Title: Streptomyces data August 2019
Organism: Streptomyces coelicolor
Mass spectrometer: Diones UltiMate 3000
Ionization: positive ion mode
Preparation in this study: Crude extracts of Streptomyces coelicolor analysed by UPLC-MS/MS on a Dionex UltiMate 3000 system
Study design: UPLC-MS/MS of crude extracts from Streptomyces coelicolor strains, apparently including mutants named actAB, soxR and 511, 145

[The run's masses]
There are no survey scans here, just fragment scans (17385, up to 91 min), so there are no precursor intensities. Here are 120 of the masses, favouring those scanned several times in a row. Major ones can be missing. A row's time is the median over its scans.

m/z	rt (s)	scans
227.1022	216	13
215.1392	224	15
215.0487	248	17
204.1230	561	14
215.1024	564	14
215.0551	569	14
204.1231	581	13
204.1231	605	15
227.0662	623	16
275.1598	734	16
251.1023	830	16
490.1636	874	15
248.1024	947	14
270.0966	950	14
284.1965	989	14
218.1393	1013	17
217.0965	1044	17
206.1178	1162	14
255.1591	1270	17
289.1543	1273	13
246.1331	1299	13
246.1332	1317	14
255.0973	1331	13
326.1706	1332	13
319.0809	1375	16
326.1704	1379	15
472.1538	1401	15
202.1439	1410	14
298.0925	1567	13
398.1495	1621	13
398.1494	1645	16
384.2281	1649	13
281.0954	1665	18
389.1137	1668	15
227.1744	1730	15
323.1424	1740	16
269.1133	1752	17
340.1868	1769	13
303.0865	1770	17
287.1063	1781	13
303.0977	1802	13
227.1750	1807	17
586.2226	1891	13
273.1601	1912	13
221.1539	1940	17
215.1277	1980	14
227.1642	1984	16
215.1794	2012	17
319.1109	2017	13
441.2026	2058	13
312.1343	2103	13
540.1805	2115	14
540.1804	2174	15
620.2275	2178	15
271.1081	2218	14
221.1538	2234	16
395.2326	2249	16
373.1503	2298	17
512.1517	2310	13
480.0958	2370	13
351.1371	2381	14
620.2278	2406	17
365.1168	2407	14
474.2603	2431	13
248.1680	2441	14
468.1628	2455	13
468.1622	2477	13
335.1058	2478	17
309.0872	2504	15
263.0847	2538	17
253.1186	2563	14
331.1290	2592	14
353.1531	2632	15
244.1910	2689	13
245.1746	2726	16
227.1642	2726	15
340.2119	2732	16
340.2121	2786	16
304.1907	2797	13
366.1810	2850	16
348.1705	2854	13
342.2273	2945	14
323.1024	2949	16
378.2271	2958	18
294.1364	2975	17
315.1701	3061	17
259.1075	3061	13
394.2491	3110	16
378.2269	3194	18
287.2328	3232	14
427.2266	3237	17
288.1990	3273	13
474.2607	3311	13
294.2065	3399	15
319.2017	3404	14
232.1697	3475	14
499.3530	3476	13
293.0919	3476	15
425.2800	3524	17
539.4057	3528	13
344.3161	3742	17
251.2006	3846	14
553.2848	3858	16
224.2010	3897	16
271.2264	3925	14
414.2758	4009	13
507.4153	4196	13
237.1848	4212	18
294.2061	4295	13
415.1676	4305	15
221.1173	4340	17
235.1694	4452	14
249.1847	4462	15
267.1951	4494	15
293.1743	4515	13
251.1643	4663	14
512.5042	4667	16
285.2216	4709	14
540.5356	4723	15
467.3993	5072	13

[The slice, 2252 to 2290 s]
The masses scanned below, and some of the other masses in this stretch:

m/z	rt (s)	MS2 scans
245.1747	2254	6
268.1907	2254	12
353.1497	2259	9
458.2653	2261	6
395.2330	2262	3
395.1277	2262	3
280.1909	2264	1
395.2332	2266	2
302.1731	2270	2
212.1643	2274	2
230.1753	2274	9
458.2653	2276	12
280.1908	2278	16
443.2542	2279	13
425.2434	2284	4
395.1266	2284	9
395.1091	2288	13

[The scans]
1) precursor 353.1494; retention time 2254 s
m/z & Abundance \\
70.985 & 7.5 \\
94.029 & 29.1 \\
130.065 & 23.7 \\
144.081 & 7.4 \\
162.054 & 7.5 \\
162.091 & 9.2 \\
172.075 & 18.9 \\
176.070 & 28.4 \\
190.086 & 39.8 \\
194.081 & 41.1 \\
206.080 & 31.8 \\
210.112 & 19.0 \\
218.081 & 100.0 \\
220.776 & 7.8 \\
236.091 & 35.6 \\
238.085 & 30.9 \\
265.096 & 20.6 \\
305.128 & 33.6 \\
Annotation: Ion C20H21N2O4+, likely [M+H]+ of C20H20N2O4; structure open. Confidence 0.93.

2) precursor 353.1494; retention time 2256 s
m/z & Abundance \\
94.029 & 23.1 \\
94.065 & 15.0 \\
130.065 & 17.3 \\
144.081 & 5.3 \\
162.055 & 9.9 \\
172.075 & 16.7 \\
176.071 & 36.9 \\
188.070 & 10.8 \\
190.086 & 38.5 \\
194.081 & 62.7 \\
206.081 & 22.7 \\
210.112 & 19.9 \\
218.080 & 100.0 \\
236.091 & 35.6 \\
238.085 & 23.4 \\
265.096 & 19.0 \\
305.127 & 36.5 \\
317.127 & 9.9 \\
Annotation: Assigned ions: 218.080 C12H12NO3+, 194.081 C10H12NO3+, 190.086 C11H12NO2+, 176.071 C10H10NO2+. Ion C20H21N2O4+, likely [M+H]+ of C20H20N2O4; structure open. Confidence 0.94.

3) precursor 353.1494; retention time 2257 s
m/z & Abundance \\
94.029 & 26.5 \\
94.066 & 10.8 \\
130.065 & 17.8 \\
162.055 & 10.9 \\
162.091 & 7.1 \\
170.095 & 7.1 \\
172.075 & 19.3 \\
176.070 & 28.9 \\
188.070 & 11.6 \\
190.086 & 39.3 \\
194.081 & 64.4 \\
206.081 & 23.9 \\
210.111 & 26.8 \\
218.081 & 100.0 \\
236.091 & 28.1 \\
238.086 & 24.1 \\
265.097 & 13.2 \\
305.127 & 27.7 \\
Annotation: Peaks explained: 218.081 C12H12NO3+, 194.081 C10H12NO3+, 190.086 C11H12NO2+, 176.070 C10H10NO2+. Ion C20H21N2O4+, likely [M+H]+ of C20H20N2O4; structure open. Confidence 0.93.

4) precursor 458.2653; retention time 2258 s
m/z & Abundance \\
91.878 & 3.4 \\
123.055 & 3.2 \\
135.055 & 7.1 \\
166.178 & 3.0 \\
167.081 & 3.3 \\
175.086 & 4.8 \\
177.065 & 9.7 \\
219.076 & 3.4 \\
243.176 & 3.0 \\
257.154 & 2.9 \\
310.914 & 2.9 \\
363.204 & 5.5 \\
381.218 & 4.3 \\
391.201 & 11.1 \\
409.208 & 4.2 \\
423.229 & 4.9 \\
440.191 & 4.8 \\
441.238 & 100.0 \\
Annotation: Peaks explained: 441.238 C25H33N2O5+, 423.229 C25H31N2O4+, 391.201 C24H27N2O3+, 363.204 C23H27N2O2+, 177.065 C9H9N2O2+, 135.055 C7H7N2O+. Composition C25H36N3O5+; not identified further. Confidence 0.99.

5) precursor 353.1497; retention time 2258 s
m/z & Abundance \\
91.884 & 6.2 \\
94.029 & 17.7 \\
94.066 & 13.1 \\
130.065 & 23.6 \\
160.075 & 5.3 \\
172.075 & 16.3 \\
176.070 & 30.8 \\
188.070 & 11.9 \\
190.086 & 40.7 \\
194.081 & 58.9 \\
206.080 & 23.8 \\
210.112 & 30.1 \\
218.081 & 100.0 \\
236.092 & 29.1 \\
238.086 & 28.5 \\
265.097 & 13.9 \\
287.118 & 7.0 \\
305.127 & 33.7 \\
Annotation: Assigned product ions: 218.081 C12H12NO3+, 194.081 C10H12NO3+, 190.086 C11H12NO2+. Ion C20H21N2O4+, likely [M+H]+ of C20H20N2O4; structure open. Confidence 0.93.

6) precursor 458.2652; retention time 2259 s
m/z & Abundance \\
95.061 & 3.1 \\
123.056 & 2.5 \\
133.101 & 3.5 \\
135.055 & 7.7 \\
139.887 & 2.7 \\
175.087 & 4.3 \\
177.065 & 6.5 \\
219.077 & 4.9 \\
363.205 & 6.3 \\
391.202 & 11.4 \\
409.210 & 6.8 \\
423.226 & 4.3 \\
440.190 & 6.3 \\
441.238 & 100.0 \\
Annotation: Assigned ions: 441.238 C25H33N2O5+, 409.210 C24H29N2O4+, 391.202 C24H27N2O3+, 363.205 C23H27N2O2+, 177.065 C9H9N2O2+, 135.055 C7H7N2O+. Composition C25H36N3O5+; not identified further. Confidence 0.99.

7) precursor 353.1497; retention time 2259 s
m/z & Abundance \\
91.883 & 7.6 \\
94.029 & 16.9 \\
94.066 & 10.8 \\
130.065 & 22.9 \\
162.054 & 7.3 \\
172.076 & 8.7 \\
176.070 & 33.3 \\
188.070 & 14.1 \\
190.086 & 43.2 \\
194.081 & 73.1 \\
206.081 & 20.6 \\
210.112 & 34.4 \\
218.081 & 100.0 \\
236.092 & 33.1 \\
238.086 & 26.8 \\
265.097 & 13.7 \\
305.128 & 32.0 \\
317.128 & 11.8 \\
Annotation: Peaks explained: 236.092 C12H14NO4+, 218.081 C12H12NO3+, 210.112 C11H16NO3+, 194.081 C10H12NO3+, 190.086 C11H12NO2+, 176.070 C10H10NO2+. Ion C20H21N2O4+, likely [M+H]+ of C20H20N2O4; structure open. Confidence 0.94.

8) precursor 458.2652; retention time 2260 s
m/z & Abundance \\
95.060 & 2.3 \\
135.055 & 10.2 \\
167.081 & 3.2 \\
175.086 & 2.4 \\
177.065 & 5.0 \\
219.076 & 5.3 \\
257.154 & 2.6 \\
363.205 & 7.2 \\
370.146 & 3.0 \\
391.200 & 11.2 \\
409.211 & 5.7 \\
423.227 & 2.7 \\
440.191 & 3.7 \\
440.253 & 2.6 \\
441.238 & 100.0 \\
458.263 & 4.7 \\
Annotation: Assigned ions: 441.238 C25H33N2O5+, 391.200 C24H27N2O3+, 363.205 C23H27N2O2+, 135.055 C7H7N2O+. Composition C25H36N3O5+; not identified further. Confidence 0.99.

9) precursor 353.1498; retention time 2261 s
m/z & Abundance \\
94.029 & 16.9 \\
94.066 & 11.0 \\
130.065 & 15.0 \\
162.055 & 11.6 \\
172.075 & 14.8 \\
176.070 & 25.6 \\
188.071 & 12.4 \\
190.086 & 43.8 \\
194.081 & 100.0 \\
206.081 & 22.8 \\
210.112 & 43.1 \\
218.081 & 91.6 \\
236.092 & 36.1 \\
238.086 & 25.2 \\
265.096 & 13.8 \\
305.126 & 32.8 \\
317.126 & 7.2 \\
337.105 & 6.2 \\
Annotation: Fragment formulas: 218.081 C12H12NO3+, 194.081 C10H12NO3+, 190.086 C11H12NO2+. Ion C20H21N2O4+, likely [M+H]+ of C20H20N2O4; structure open. Confidence 0.94.

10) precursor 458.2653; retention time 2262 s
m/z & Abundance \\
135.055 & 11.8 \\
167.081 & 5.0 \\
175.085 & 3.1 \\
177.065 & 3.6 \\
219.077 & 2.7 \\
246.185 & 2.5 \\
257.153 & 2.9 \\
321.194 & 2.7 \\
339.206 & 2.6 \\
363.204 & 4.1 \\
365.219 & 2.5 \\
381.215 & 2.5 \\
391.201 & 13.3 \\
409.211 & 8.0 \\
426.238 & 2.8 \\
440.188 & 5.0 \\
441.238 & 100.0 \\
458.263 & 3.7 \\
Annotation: Composition C25H36N3O5+; not identified further. Confidence 0.99.

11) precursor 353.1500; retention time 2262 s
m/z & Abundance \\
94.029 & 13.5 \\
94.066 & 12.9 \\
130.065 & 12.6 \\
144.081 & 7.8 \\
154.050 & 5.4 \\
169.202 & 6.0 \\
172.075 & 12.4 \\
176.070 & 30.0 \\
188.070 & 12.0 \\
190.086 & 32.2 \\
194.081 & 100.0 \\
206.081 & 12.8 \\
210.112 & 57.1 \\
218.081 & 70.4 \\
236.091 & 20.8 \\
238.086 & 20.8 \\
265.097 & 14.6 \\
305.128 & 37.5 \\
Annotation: Ion C20H21N2O4+, likely [M+H]+ of C20H20N2O4; structure open. Confidence 0.93.

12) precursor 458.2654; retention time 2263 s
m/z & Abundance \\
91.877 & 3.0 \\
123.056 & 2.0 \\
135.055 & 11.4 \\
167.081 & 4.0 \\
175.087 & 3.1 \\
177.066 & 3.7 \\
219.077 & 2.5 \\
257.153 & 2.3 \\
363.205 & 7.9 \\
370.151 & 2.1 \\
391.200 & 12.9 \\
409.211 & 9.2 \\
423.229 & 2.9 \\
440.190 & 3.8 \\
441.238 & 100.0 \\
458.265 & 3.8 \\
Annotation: Composition C25H36N3O5+; not identified further. Confidence 0.99.

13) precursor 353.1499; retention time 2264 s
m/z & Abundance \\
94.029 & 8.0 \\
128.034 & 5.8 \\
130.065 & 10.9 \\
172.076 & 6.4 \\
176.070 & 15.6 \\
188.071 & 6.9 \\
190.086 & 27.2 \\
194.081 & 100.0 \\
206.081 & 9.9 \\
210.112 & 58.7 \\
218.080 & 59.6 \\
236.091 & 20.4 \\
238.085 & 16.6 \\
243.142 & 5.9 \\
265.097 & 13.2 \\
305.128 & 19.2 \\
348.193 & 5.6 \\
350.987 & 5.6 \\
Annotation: Ion C20H21N2O4+, likely [M+H]+ of C20H20N2O4; structure open. Confidence 0.91.

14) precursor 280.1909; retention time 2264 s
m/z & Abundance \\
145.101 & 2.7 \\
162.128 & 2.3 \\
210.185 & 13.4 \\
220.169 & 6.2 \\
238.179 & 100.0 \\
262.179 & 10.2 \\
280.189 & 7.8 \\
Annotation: Ion C16H26NO3+, likely [M+H]+ of C16H25NO3; structure open. Confidence 0.96.

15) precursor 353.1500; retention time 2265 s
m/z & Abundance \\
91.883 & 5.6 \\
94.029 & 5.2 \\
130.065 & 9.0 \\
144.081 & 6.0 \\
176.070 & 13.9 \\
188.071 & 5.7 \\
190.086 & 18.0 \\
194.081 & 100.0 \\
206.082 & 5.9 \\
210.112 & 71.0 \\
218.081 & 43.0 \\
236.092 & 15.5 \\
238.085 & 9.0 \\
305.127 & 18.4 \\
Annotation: Ion C20H21N2O4+, likely [M+H]+ of C20H20N2O4; structure open. Confidence 0.91.

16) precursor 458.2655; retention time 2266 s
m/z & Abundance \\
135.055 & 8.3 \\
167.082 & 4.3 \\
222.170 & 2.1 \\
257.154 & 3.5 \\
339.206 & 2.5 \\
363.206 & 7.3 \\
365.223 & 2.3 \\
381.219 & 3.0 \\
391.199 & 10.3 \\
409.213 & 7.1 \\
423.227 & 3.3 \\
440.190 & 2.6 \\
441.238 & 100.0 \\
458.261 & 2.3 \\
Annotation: Composition C25H36N3O5+; not identified further. Confidence 0.99.

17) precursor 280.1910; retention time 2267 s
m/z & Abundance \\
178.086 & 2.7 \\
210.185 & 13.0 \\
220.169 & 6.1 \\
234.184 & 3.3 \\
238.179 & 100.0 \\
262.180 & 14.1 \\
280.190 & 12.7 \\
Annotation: Ion C16H26NO3+, likely [M+H]+ of C16H25NO3; structure open. Confidence 0.96.

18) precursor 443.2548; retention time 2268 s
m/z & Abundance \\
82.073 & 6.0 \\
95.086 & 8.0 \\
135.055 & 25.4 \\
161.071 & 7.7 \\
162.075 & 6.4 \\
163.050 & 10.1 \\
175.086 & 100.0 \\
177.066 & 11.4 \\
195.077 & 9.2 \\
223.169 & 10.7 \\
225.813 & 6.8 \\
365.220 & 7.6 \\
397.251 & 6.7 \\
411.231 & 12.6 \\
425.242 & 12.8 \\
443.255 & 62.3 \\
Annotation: Ion C25H35N2O5+, likely [M+H]+ of C25H34N2O5; structure open. Confidence 0.84.

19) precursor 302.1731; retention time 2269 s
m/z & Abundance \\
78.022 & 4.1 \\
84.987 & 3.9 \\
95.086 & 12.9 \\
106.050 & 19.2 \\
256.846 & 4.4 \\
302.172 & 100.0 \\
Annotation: Ion C16H25NNaO3+, likely [M+Na]+ of C16H25NO3; structure open. Another ion of the same compound would help confirm this. Confidence 0.84.

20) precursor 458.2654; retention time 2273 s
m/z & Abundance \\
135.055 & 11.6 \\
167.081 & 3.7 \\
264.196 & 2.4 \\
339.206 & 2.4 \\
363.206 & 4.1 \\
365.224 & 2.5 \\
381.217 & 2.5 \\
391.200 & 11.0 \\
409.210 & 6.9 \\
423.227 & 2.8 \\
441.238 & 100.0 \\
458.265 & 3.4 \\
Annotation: Fragment formulas: 441.238 C25H33N2O5+, 135.055 C7H7N2O+. Composition C25H36N3O5+; not identified further. Confidence 0.99.

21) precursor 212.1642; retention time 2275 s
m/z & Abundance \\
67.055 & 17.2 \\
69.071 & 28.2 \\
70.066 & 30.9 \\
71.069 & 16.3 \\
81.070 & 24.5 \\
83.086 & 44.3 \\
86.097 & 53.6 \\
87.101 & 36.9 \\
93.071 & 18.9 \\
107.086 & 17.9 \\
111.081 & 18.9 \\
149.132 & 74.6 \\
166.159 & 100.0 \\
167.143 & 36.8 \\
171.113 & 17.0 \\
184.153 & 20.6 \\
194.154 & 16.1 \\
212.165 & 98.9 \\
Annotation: Composition C12H22NO2+; not identified further. Confidence 1.00.

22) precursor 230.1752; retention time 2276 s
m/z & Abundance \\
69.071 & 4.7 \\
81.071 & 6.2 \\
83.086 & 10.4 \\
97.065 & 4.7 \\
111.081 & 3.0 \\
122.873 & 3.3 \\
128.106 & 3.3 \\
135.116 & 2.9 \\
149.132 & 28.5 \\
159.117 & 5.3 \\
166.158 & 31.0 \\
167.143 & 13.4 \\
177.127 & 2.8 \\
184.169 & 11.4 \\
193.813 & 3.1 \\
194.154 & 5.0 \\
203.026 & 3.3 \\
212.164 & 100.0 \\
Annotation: Peaks explained: 212.164 C12H22NO2+, 166.158 C11H20N+, 149.132 C11H17+. Ion C12H24NO3+, likely [M+H]+ of C12H23NO3; structure open. Confidence 0.96. Class: Fatty Acyls.
Chance of each structure for C12H23NO3 [M+H]+: 12-amino-12-oxododecanoic acid, NC(=O)CCCCCCCCCCC(=O)O (in silico) (0.21); other (0.79)

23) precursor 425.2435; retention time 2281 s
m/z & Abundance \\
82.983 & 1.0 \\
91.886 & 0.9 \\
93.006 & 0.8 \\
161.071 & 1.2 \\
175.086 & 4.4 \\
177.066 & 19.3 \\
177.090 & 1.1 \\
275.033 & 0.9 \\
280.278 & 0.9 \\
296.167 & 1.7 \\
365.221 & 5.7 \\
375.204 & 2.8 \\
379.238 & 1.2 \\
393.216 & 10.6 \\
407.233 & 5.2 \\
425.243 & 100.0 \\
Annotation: Composition C25H33N2O4+; not identified further. Confidence 1.00.

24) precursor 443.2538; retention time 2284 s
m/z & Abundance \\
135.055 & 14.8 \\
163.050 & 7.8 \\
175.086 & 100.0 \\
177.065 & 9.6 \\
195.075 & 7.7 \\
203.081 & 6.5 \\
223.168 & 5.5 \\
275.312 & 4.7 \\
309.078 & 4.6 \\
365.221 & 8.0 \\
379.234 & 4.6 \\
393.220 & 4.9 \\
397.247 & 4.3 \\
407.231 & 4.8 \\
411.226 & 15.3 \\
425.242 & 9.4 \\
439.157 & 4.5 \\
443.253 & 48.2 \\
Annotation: Losses from the precursor: CH4O to 411.226. Peaks explained: 411.226 C24H31N2O4+, 175.086 C10H11N2O+. Ion C25H35N2O5+, likely [M+H]+ of C25H34N2O5; structure open. Confidence 0.83.

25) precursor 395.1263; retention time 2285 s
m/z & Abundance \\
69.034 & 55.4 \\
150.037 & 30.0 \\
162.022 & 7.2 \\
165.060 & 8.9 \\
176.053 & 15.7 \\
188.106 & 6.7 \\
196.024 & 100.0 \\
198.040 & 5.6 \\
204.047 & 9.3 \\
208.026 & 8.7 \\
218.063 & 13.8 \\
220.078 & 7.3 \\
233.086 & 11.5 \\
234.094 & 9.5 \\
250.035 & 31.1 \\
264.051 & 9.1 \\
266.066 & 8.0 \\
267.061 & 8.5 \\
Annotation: Low-mass fragments fit 69.034 C4H5O+. Candidate ion formulas, none certain: C18H23N2O6S+, score 0.14.

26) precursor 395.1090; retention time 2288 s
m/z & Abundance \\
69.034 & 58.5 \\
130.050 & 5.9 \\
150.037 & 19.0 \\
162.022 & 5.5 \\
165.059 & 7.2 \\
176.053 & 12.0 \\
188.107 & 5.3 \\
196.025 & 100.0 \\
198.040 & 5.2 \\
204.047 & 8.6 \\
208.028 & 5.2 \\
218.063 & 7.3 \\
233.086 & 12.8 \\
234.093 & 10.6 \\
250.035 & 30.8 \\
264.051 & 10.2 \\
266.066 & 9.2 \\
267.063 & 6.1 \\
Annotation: Ion C18H23N2O4S2+, likely [M+H]+ of C18H22N2O4S2; structure open. A better scan would help confirm this. Confidence 0.79.

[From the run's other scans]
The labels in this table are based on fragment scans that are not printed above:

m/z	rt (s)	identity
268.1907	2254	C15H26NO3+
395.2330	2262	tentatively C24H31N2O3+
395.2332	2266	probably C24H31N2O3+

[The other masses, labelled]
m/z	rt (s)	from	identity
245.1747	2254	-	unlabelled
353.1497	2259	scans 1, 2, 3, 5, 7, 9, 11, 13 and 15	probably C20H20N2O4 [M+H]+
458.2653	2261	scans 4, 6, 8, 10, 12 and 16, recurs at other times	C25H36N3O5+ (perhaps background, or a peak's tail)
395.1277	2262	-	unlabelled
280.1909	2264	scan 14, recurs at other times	probably C16H25NO3 [M+H]+ (perhaps background, or a peak's tail)
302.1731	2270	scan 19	probably C16H25NO3 [M+Na]+
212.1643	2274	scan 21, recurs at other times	C12H22NO2+ (perhaps background, or a peak's tail)
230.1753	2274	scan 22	probably C12H23NO3 [M+H]+
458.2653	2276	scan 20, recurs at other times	C25H36N3O5+ (perhaps background, or a peak's tail)
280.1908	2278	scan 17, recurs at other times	probably C16H25NO3 [M+H]+ (perhaps background, or a peak's tail)
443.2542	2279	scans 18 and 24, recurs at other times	probably C25H34N2O5 [M+H]+ (perhaps background, or a peak's tail)
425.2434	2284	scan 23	C25H33N2O4+
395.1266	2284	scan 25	unlabelled
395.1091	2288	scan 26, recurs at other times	probably C18H22N2O4S2 [M+H]+ (perhaps background, or a peak's tail)